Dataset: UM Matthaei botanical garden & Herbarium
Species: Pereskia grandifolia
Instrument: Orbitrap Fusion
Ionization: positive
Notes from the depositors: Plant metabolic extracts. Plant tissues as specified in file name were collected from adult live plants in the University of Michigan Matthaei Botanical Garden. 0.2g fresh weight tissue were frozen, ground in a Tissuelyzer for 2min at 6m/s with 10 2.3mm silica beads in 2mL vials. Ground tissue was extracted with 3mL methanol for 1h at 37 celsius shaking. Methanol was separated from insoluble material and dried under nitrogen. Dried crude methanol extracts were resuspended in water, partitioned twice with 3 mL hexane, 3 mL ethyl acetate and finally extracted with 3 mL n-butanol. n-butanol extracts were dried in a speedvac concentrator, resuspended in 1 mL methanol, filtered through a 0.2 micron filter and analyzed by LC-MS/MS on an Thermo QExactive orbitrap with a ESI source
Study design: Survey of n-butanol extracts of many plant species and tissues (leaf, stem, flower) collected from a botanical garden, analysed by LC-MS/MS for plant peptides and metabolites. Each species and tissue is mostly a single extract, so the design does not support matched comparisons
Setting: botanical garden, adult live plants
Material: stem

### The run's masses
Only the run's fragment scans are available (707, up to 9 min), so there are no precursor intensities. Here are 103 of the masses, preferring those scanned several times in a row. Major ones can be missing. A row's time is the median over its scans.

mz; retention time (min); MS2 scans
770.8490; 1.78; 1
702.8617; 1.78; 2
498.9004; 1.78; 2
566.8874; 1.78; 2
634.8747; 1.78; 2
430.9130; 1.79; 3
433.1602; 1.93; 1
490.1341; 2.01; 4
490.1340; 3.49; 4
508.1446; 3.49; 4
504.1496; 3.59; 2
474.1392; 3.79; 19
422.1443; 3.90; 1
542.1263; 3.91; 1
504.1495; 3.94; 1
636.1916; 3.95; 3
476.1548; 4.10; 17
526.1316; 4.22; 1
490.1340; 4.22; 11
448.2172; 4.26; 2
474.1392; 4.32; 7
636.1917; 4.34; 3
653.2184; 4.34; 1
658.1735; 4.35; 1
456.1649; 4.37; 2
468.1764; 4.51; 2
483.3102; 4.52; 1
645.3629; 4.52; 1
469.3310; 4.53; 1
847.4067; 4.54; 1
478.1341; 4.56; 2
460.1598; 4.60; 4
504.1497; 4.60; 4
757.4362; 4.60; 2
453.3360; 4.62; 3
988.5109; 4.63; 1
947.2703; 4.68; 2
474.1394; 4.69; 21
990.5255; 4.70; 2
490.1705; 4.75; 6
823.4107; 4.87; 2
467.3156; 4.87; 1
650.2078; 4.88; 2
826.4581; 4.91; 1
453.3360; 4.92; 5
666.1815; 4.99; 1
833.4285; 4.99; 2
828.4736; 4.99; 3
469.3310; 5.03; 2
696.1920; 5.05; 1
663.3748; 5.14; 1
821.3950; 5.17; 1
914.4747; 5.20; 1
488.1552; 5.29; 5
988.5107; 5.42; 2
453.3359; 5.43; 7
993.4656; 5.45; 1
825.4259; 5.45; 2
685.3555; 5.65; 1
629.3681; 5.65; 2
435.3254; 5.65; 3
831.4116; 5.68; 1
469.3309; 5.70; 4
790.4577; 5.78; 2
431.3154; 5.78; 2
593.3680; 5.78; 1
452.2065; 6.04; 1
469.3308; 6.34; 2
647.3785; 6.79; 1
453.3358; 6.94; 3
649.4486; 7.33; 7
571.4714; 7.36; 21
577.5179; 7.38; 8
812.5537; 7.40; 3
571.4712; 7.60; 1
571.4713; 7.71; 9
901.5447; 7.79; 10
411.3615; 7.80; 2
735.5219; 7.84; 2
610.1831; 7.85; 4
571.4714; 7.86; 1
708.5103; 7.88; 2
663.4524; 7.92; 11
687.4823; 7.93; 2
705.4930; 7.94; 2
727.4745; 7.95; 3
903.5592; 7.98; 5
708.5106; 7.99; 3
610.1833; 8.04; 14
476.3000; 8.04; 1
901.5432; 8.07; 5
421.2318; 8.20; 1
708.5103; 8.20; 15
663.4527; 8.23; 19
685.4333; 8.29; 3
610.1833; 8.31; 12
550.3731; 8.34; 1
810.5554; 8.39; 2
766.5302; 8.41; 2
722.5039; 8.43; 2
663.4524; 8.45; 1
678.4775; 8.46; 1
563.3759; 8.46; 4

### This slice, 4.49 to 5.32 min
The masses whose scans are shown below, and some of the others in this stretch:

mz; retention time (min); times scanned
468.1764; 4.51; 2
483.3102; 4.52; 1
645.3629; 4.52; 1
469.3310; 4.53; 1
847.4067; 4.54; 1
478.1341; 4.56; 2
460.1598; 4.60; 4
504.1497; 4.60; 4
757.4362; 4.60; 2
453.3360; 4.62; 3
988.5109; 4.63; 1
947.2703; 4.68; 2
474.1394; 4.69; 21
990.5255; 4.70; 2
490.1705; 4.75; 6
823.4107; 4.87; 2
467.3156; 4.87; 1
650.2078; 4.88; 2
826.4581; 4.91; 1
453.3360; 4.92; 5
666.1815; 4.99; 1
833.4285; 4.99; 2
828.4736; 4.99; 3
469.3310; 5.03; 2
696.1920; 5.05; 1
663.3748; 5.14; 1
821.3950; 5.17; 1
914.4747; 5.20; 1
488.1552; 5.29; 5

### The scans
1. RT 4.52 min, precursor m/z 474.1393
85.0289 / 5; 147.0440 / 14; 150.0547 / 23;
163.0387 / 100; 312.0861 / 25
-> Ion formula C23H24NO10+; adduct and structure open. Confidence 0.90.
Assigned peaks:
85.0289 = C4H5O2+
147.0440 = C9H7O2+
150.0547 = C8H8NO2+
163.0387 = C9H7O3+
312.0861 = C17H14NO5+ (C6H10O5 lost)

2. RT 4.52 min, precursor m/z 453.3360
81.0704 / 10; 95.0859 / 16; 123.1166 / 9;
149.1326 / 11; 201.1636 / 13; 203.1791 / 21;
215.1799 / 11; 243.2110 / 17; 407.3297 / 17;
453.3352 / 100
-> Ion formula C30H45O3+; adduct and structure open. Confidence 1.00.
Assigned peaks:
81.0704 = C6H9+
95.0859 = C7H11+
123.1166 = C9H15+
149.1326 = C11H17+
201.1636 = C15H21+
203.1791 = C15H23+
215.1799 = C16H23+
243.2110 = C18H27+
407.3297 = C29H43O+ (CH2O2 lost)
453.3352 = precursor

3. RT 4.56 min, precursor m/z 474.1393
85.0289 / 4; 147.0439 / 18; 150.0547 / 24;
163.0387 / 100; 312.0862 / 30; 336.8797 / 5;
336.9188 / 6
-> Ion formula C23H24NO10+; adduct and structure open. Confidence 0.90.
Assigned peaks:
147.0439 = C9H7O2+
150.0547 = C8H8NO2+
163.0387 = C9H7O3+
312.0862 = C17H14NO5+ (C6H10O5 lost)

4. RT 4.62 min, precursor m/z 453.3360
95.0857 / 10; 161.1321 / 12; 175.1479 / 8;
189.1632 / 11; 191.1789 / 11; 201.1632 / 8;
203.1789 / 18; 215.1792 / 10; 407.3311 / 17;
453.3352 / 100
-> Ion formula C30H45O3+; adduct and structure open. Confidence 1.00. Likely class: Prenol lipids.
Assigned peaks:
95.0857 = C7H11+
161.1321 = C12H17+
175.1479 = C13H19+
189.1632 = C14H21+
191.1789 = C14H23+
201.1632 = C15H21+
203.1789 = C15H23+
215.1792 = C16H23+
407.3311 = C29H43O+ (CH2O2 lost)
453.3352 = precursor

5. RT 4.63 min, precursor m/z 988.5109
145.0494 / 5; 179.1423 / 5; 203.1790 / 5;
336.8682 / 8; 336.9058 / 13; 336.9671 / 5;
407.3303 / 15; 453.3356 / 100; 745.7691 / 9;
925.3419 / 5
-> C48H78NO20+; most likely C48H74O20 as [M+NH4]+. No structure assigned. Confidence 0.84.
Assigned peaks:
145.0494 = C6H9O4+
179.1423 = C12H19O+
203.1790 = C15H23+
336.9671 = C9H5O14+
407.3303 = C29H43O+
453.3356 = C30H45O3+

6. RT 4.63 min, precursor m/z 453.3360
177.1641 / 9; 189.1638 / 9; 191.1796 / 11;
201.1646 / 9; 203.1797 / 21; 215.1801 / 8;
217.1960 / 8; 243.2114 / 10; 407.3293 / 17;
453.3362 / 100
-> Ion formula C30H45O3+; adduct and structure open. Confidence 1.00. Likely class: Prenol lipids. Possibly formed in the source.
Assigned peaks:
177.1641 = C13H21+
189.1638 = C14H21+
191.1796 = C14H23+
201.1646 = C15H21+
203.1797 = C15H23+
215.1801 = C16H23+
217.1960 = C16H25+
243.2114 = C18H27+
407.3293 = C29H43O+ (CH2O2 lost)
453.3362 = precursor

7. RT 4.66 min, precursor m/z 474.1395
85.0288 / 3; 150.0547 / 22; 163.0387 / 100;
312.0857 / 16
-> C23H24NO10+; most likely C23H23NO10 as [M+H]+. No structure assigned. Confidence 0.80.
Assigned peaks:
150.0547 = C8H8NO2+
163.0387 = C9H7O3+
312.0857 = C17H14NO5+ (C6H10O5 lost)

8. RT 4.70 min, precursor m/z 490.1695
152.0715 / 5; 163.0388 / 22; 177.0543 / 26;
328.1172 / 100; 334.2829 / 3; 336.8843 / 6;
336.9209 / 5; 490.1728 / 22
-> Tentative composition C24H28NO10+. Confidence 0.76.
Assigned peaks:
152.0715 = C8H10NO2+
163.0388 = C9H7O3+
177.0543 = C10H9O3+
328.1172 = C18H18NO5+ (C6H10O5 lost)
490.1728 = precursor

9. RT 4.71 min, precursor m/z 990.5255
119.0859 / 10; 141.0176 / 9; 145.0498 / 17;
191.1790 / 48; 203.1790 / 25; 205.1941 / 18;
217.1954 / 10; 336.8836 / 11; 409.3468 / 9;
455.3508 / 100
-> [M+NH4]+ of C48H76O20; a weak lead is CC1(C)CCC2(C(=O)OC3OC(CO)C(O)C(O)C3O)C(O)CC3(C)C(=CCC4C5(C)CCC(OC6OC(CO)C(O)C(O)C6OC6OC(C(=O)O)C(O)C(O)C6O)C(C)(C)C5CCC43C)C2C1 or something close to it. Confidence 0.52.
Assigned peaks:
119.0859 = C9H11+
141.0176 = C6H5O4+
145.0498 = C6H9O4+
191.1790 = C14H23+
203.1790 = C15H23+
217.1954 = C16H25+
409.3468 = C29H45O+
455.3508 = C30H47O3+

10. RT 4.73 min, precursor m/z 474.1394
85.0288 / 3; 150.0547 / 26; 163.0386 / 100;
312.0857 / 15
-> C23H24NO10+; most likely C23H23NO10 as [M+H]+. No structure assigned. Confidence 0.80.
Assigned peaks:
150.0547 = C8H8NO2+
163.0386 = C9H7O3+
312.0857 = C17H14NO5+ (C6H10O5 lost)

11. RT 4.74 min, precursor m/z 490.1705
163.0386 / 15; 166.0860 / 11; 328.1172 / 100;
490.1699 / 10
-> Tentative composition C24H28NO10+. Confidence 0.76.
Assigned peaks:
163.0386 = C9H7O3+
166.0860 = C9H12NO2+
328.1172 = C18H18NO5+ (C6H10O5 lost)
490.1699 = precursor

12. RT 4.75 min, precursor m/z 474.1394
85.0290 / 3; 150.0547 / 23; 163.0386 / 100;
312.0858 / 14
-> Ion formula C23H24NO10+; adduct and structure open. Confidence 0.90.
Assigned peaks:
150.0547 = C8H8NO2+
163.0386 = C9H7O3+
312.0858 = C17H14NO5+ (C6H10O5 lost)

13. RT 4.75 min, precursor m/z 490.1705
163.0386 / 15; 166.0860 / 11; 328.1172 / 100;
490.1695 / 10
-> Tentative composition C24H28NO10+. Confidence 0.76.
Assigned peaks:
163.0386 = C9H7O3+
166.0860 = C9H12NO2+
328.1172 = C18H18NO5+ (C6H10O5 lost)
490.1695 = precursor

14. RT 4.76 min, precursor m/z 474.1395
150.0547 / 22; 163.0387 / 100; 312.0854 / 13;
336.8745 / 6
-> C23H24NO10+; most likely C23H23NO10 as [M+H]+. No structure assigned. Confidence 0.79.
Assigned peaks:
150.0547 = C8H8NO2+
163.0387 = C9H7O3+
312.0854 = C17H14NO5+ (C6H10O5 lost)

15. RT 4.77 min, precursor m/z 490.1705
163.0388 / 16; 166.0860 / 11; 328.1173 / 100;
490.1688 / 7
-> Tentative composition C24H28NO10+. Confidence 0.76.
Assigned peaks:
163.0388 = C9H7O3+
166.0860 = C9H12NO2+
328.1173 = C18H18NO5+ (C6H10O5 lost)
490.1688 = precursor

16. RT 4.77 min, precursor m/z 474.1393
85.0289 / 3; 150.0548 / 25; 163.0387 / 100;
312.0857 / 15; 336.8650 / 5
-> C23H24NO10+; most likely C23H23NO10 as [M+H]+. No structure assigned. Confidence 0.80.
Assigned peaks:
150.0548 = C8H8NO2+
163.0387 = C9H7O3+
312.0857 = C17H14NO5+ (C6H10O5 lost)

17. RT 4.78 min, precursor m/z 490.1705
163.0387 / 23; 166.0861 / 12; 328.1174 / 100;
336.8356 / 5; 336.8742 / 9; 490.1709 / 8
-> Tentative composition C24H28NO10+. Confidence 0.76.
Assigned peaks:
163.0387 = C9H7O3+
166.0861 = C9H12NO2+
328.1174 = C18H18NO5+ (C6H10O5 lost)
490.1709 = precursor

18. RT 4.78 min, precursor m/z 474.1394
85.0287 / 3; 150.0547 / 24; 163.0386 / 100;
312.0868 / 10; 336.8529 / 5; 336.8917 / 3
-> C23H24NO10+; most likely C23H23NO10 as [M+H]+. No structure assigned. Confidence 0.79.
Assigned peaks:
150.0547 = C8H8NO2+
163.0386 = C9H7O3+
312.0868 = C17H14NO5+ (C6H10O5 lost)

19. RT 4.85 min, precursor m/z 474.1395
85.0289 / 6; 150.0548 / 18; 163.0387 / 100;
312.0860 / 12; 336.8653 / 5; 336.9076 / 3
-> Ion formula C23H24NO10+; adduct and structure open. Confidence 0.90.
Assigned peaks:
85.0289 = C4H5O2+
150.0548 = C8H8NO2+
163.0387 = C9H7O3+
312.0860 = C17H14NO5+ (C6H10O5 lost)

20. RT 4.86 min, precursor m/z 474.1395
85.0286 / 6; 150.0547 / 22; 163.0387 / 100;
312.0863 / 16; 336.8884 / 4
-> Ion formula C23H24NO10+; adduct and structure open. Confidence 0.90.
Assigned peaks:
85.0286 = C4H5O2+
150.0547 = C8H8NO2+
163.0387 = C9H7O3+
312.0863 = C17H14NO5+ (C6H10O5 lost)

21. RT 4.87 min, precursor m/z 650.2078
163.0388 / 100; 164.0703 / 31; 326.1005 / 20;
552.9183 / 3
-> C30H36NO15+; most likely C30H35NO15 as [M+H]+. No structure assigned. Confidence 0.72.
Assigned peaks:
163.0388 = C9H7O3+
164.0703 = C9H10NO2+
326.1005 = C15H18O8+•

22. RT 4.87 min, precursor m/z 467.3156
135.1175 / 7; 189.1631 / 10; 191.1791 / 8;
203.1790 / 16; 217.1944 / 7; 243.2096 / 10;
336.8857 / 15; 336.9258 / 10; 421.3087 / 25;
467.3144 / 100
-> Tentative composition C30H43O4+. Confidence 0.88.
Assigned peaks:
135.1175 = C10H15+
189.1631 = C14H21+
191.1791 = C14H23+
203.1790 = C15H23+
217.1944 = C16H25+
421.3087 = C29H41O2+ (CH2O2 lost)
467.3144 = precursor

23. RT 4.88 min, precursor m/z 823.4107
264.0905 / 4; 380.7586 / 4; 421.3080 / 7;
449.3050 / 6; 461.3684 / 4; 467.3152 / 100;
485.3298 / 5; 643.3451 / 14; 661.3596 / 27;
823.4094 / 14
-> Tentative composition C42H63O16+. Confidence 0.73.
Assigned peaks:
449.3050 = C30H41O3+
467.3152 = C30H43O4+
643.3451 = C36H51O10+ (C6H12O6 lost)
661.3596 = C36H53O11+ (C6H10O5 lost)
823.4094 = precursor

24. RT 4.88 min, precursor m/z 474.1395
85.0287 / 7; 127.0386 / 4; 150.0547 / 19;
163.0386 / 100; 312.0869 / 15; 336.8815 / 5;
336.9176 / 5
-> C23H24NO10+; most likely C23H23NO10 as [M+H]+. No structure assigned. Confidence 0.79.
Assigned peaks:
85.0287 = C4H5O2+
150.0547 = C8H8NO2+
163.0386 = C9H7O3+
312.0869 = C17H14NO5+ (C6H10O5 lost)

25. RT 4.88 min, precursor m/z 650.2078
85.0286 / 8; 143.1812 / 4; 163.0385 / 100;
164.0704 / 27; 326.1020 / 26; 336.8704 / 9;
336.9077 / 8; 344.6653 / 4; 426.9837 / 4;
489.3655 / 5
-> C30H36NO15+; most likely C30H35NO15 as [M+H]+. No structure assigned. Confidence 0.71.
Assigned peaks:
85.0286 = C4H5O2+
163.0385 = C9H7O3+
164.0704 = C9H10NO2+
326.1020 = C18H16NO5+

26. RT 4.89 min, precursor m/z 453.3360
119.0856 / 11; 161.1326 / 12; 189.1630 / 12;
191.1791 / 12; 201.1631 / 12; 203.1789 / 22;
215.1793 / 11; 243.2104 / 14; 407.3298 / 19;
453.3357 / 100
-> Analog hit: Dysolenticin B | CC(C)=CC1C=C(C2CCC3(C)C4=CCC5C(C)(C)C(=O)CCC5(C)C4CCC23C)C(=O)O1 | [M+H]+ | delta +2.0157 | +H2. Likely C30H44O3, observed as [M+H]+. Treat the relationship as a lead only.
Assigned peaks:
119.0856 = C9H11+
161.1326 = C12H17+
189.1630 = C14H21+
191.1791 = C14H23+
201.1631 = C15H21+
203.1789 = C15H23+
215.1793 = C16H23+
243.2104 = C18H27+
407.3298 = C29H43O+ (CH2O2 lost)
453.3357 = precursor

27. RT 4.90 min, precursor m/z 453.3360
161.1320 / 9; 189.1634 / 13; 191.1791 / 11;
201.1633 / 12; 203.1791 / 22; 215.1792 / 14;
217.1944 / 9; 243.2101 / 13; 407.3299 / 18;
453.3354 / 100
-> Level 3: related to the [M+H-H2O]+ ion of 3-Hydroxy-11-ursen-28,13-olide, CC1CCC23CCC4(C)C5(C)CCC6C(C)(C)C(O)CCC6(C)C5C=CC4(OC2=O)C3C1C, with +O (+15.9949 Da). Ion formula C30H45O3+. The link is tentative.
Assigned peaks:
161.1320 = C12H17+
189.1634 = C14H21+
191.1791 = C14H23+
201.1633 = C15H21+
203.1791 = C15H23+
215.1792 = C16H23+
243.2101 = C18H27+
407.3299 = C29H43O+ (CH2O2 lost)
453.3354 = precursor

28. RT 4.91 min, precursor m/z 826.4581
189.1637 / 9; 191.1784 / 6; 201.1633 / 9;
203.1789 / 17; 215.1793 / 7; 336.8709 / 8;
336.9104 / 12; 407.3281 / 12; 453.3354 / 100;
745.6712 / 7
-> C42H68NO15+; most likely C42H64O15 as [M+NH4]+. No structure assigned. Confidence 0.92.
Assigned peaks:
189.1637 = C14H21+
201.1633 = C15H21+
203.1789 = C15H23+
215.1793 = C16H23+
453.3354 = C30H45O3+
Possible structures for C42H64O15 [M+NH4]+ (probability):
CC1(C(=O)O)CCC2(C)CCC3(C)C(=CC(=O)C4C5(C)CCC(OC6OC(CO)C(O)C(O)C6OC6OC(C(=O)O)C(O)C(O)C6O)C(C)(C)C5CCC43C)C2C1 0.11
CC1(C)CCC2(C(=O)OC3OC(CO)C(O)C(O)C3O)CC=C3C4(C)CCC5C(C)(C)C(OC6OC(C(=O)O)C(O)C(O)C6O)CCC5(C)C4C4OC4C3(C)C2C1 0.03
other 0.86

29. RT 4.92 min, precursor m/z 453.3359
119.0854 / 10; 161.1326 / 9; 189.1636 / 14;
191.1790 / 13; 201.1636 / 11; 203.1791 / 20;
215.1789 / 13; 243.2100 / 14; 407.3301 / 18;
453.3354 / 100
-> Level 3: related to the [M+H-H2O]+ ion of 3-Hydroxy-11-ursen-28,13-olide, CC1CCC23CCC4(C)C5(C)CCC6C(C)(C)C(O)CCC6(C)C5C=CC4(OC2=O)C3C1C, with +O (+15.9949 Da). Ion formula C30H45O3+. The scaffold is a hypothesis.
Assigned peaks:
119.0854 = C9H11+
161.1326 = C12H17+
189.1636 = C14H21+
191.1790 = C14H23+
201.1636 = C15H21+
203.1791 = C15H23+
215.1789 = C16H23+
243.2100 = C18H27+
407.3301 = C29H43O+ (CH2O2 lost)
453.3354 = precursor

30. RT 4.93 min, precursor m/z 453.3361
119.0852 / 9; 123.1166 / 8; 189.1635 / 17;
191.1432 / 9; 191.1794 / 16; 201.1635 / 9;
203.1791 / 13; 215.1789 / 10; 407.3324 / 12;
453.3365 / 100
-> Ion formula C30H45O3+; adduct and structure open. Confidence 0.99.
Assigned peaks:
119.0852 = C9H11+
123.1166 = C9H15+
189.1635 = C14H21+
191.1432 = C13H19O+
191.1794 = C14H23+
201.1635 = C15H21+
203.1791 = C15H23+
215.1789 = C16H23+
407.3324 = C29H43O+ (CH2O2 lost)
453.3365 = precursor

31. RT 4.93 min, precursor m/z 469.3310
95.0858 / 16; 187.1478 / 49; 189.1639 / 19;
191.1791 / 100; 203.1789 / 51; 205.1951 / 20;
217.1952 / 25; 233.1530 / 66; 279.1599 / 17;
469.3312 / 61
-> Ion formula C30H45O4+; adduct and structure open. Confidence 1.00.
Assigned peaks:
95.0858 = C7H11+
187.1478 = C14H19+
189.1639 = C14H21+
191.1791 = C14H23+
203.1789 = C15H23+
205.1951 = C15H25+
217.1952 = C16H25+
233.1530 = C15H21O2+
279.1599 = C16H23O4+ (C14H22 lost)
469.3312 = precursor

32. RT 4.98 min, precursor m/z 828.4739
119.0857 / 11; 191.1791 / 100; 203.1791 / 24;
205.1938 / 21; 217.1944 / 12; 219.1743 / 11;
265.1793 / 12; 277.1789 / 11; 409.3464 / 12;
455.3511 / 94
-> [M+NH4]+ of C42H66O15; a weak lead is CC1(C)CCC2(C(=O)OC3OC(CO)C(O)C(O)C3O)CCC3(C)C(=CCC4C5(C)CCC(OC6OC(C(=O)O)C(O)C(O)C6O)C(C)(C)C5CCC43C)C2C1O or something close to it. Confidence 0.52.
Assigned peaks:
119.0857 = C9H11+
191.1791 = C14H23+
203.1791 = C15H23+
217.1944 = C16H25+
219.1743 = C15H23O+
265.1793 = C16H25O3+
277.1789 = C17H25O3+
409.3464 = C29H45O+
455.3511 = C30H47O3+

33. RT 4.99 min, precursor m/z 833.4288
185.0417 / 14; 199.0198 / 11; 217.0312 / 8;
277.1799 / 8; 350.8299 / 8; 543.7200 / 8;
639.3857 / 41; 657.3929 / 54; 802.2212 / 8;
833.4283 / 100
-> Appears at about the same time as scan 32, and the two masses fit one molecule, C42H66O15, as [M+NH4]+ there and [M+Na]+ here. The ion is then C42H66NaO15+.

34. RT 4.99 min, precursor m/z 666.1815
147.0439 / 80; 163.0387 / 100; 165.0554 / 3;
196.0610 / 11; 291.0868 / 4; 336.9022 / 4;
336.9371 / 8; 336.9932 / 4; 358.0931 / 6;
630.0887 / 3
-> Candidate ion formulas, none certain: C33H32NO14+ 0.57. If C33H32NO14+: peaks explained: 358.0931 C18H16NO7+, 291.0868 C15H15O6+, 196.0610 C9H10NO4+, 163.0387 C9H7O3+, 147.0439 C9H7O2+. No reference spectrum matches.

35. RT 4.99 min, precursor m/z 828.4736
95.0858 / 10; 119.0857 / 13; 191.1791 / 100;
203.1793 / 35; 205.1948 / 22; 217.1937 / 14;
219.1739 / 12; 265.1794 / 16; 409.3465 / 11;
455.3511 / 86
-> [M+NH4]+ of C42H66O15; a weak lead is CC1(C)CCC2(C(=O)OC3OC(CO)C(O)C(O)C3O)CCC3(C)C(=CCC4C5(C)CCC(OC6OC(C(=O)O)C(O)C(O)C6O)C(C)(C)C5CCC43C)C2C1O or something close to it. Confidence 0.52.
Assigned peaks:
95.0858 = C7H11+
119.0857 = C9H11+
191.1791 = C14H23+
203.1793 = C15H23+
205.1948 = C15H25+
219.1739 = C15H23O+
265.1794 = C16H25O3+
409.3465 = C29H45O+
455.3511 = C30H47O3+

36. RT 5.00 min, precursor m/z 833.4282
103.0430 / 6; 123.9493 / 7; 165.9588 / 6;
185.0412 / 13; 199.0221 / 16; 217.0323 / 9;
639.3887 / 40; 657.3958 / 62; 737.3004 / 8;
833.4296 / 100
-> Comes out with scan 32, and together they fit one molecule, C42H66O15, as [M+NH4]+ there and [M+Na]+ here. [M+Na]+ of C42H66O15; a weak lead is CC1(C)CCC2(C(=O)OC3OC(CO)C(O)C(O)C3O)CCC3(C)C(=CCC4C5(C)CCC(OC6OC(C(=O)O)C(O)C(O)C6O)C(C)(C)C5CCC43C)C2C1O or something close to it. Another ion of the same compound would help confirm this. Confidence 0.51.
Assigned peaks:
199.0221 = C6H8NaO6+
217.0323 = C6H10NaO7+
657.3958 = C36H58NaO9+ (C6H8O6 lost)
833.4296 = precursor

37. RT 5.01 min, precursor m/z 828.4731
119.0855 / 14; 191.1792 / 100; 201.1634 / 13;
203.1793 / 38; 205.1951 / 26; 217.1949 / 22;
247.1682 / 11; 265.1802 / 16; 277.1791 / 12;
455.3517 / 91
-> [M+NH4]+ of C42H66O15; a weak lead is CC1(C)CCC2(C(=O)OC3OC(CO)C(O)C(O)C3O)CCC3(C)C(=CCC4C5(C)CCC(OC6OC(C(=O)O)C(O)C(O)C6O)C(C)(C)C5CCC43C)C2C1O or something close to it. Confidence 0.52.
Assigned peaks:
119.0855 = C9H11+
191.1792 = C14H23+
201.1634 = C15H21+
203.1793 = C15H23+
205.1951 = C15H25+
217.1949 = C16H25+
247.1682 = C16H23O2+
265.1802 = C16H25O3+
277.1791 = C17H25O3+
455.3517 = C30H47O3+

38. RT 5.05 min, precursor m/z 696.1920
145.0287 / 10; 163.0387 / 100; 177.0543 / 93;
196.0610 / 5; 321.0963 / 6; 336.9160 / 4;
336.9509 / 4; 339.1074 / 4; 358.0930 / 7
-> Tentative composition C34H34NO15+. Confidence 0.60.
Assigned peaks:
145.0287 = C9H5O2+
163.0387 = C9H7O3+
177.0543 = C10H9O3+
196.0610 = C9H10NO4+
321.0963 = C16H17O7+
339.1074 = C16H19O8+
358.0930 = C18H16NO7+
Possible structures for C34H30O15 [M+NH4]+ (probability):
3,4,5-tricaffeoylquinic acid, O=C(C=Cc1ccc(O)c(O)c1)OC1CC(O)(C(=O)O)CC(OC(=O)C=Cc2ccc(O)c(O)c2)C1OC(=O)C=Cc1ccc(O)c(O)c1 0.31
1,3,5-Tricaffeoylquinic acid, O=C(C=Cc1ccc(O)c(O)c1)OC1CC(OC(=O)C=Cc2ccc(O)c(O)c2)(C(=O)O)CC(OC(=O)C=Cc2ccc(O)c(O)c2)C1O 0.06
other 0.63

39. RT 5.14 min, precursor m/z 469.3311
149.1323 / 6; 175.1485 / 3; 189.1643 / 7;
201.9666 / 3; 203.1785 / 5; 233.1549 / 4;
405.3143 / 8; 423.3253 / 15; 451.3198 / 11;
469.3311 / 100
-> C30H45O4+; most likely C30H44O4 as [M+H]+. No structure assigned. Confidence 0.89.
Assigned peaks:
149.1323 = C11H17+
175.1485 = C13H19+
189.1643 = C14H21+
233.1549 = C15H21O2+
405.3143 = C29H41O+ (CH2O2 + H2O lost)
423.3253 = C29H43O2+ (CH2O2 lost)
451.3198 = C30H43O3+ (H2O lost)
469.3311 = precursor

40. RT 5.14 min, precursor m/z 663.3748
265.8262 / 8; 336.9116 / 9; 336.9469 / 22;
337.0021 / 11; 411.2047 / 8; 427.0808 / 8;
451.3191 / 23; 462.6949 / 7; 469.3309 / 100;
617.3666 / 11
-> Ion formula C36H55O11+; adduct and structure open. Confidence 0.92.
Assigned peaks:
451.3191 = C30H43O3+
469.3309 = C30H45O4+ (C6H10O7 lost)
617.3666 = C35H53O9+ (CH2O2 lost)

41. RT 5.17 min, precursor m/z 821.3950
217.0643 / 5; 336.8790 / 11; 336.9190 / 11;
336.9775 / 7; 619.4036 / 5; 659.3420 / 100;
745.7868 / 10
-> Tentative composition C42H61O16+. This scan alone may not settle the call. Confidence 0.79.
Assigned peaks:
217.0643 = C16H9O+
659.3420 = C36H51O11+ (C6H10O5 lost)

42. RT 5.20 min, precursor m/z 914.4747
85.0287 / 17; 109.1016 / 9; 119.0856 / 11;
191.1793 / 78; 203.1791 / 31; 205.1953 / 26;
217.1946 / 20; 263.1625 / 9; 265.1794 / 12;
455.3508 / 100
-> C45H72NO18+; most likely C45H68O18 as [M+NH4]+. No structure assigned. Confidence 0.74.
Assigned peaks:
85.0287 = C4H5O2+
109.1016 = C8H13+
119.0856 = C9H11+
191.1793 = C14H23+
203.1791 = C15H23+
205.1953 = C15H25+
217.1946 = C16H25+
265.1794 = C16H25O3+
455.3508 = C30H47O3+

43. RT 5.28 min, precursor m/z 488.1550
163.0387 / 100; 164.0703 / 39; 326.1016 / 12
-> C24H26NO10+; most likely C24H25NO10 as [M+H]+. No structure assigned. This scan alone may not settle the call. Confidence 0.82.
Assigned peaks:
163.0387 = C9H7O3+
164.0703 = C9H10NO2+
326.1016 = C18H16NO5+ (C6H10O5 lost)

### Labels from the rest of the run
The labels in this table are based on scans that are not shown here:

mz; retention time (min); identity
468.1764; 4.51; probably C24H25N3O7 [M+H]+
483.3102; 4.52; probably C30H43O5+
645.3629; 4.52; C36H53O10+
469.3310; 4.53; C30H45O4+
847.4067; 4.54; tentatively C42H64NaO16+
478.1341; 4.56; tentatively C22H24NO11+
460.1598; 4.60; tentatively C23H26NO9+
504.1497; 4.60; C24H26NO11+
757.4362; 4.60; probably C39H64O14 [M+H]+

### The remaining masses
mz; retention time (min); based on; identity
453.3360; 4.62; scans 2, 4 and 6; C30H45O3+
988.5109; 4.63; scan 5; probably C48H74O20 [M+NH4]+
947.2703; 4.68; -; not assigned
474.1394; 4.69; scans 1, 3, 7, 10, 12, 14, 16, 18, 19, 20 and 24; probably C23H23NO10 [M+H]+
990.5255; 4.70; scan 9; tentatively CC1(C)CCC2(C(=O)OC3OC(CO)C(O)C(O)C3O)C(O)CC3(C)C(=CCC4C5(C)CCC(OC6OC(CO)C(O)C(O)C6OC6OC(C(=O)O)C(O)C(O)C6O)C(C)(C)C5CCC43C)C2C1 or an isomer, C48H76O20 [M+NH4]+
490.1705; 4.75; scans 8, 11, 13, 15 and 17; tentatively C24H28NO10+
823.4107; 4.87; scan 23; tentatively C42H63O16+
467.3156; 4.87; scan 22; tentatively C30H43O4+
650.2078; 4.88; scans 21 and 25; probably C30H35NO15 [M+H]+
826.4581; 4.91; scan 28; probably C42H64O15 [M+NH4]+
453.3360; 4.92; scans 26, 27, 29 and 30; probably C30H44O3 [M+H]+
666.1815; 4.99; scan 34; not assigned
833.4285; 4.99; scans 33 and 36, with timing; probably [M+Na]+ of the molecule that gives 828.4736 (C42H66O15)
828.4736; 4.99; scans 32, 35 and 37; tentatively CC1(C)CCC2(C(=O)OC3OC(CO)C(O)C(O)C3O)CCC3(C)C(=CCC4C5(C)CCC(OC6OC(C(=O)O)C(O)C(O)C6O)C(C)(C)C5CCC43C)C2C1O or an isomer, C42H66O15 [M+NH4]+
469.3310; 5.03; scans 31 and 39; probably C30H44O4 [M+H]+
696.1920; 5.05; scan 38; tentatively C34H34NO15+
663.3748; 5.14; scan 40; C36H55O11+
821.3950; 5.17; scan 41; tentatively C42H61O16+
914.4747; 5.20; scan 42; probably C45H68O18 [M+NH4]+
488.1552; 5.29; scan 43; probably C24H25NO10 [M+H]+

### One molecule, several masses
- At 4.99 min, 2 masses probably come from one molecule, tentatively CC1(C)CCC2(C(=O)OC3OC(CO)C(O)C(O)C3O)CCC3(C)C(=CCC4C5(C)CCC(OC6OC(C(=O)O)C(O)C(O)C6O)C(C)(C)C5CCC43C)C2C1O or an isomer (C42H66O15): 828.4736 [M+NH4]+ and 833.4285 [M+Na]+.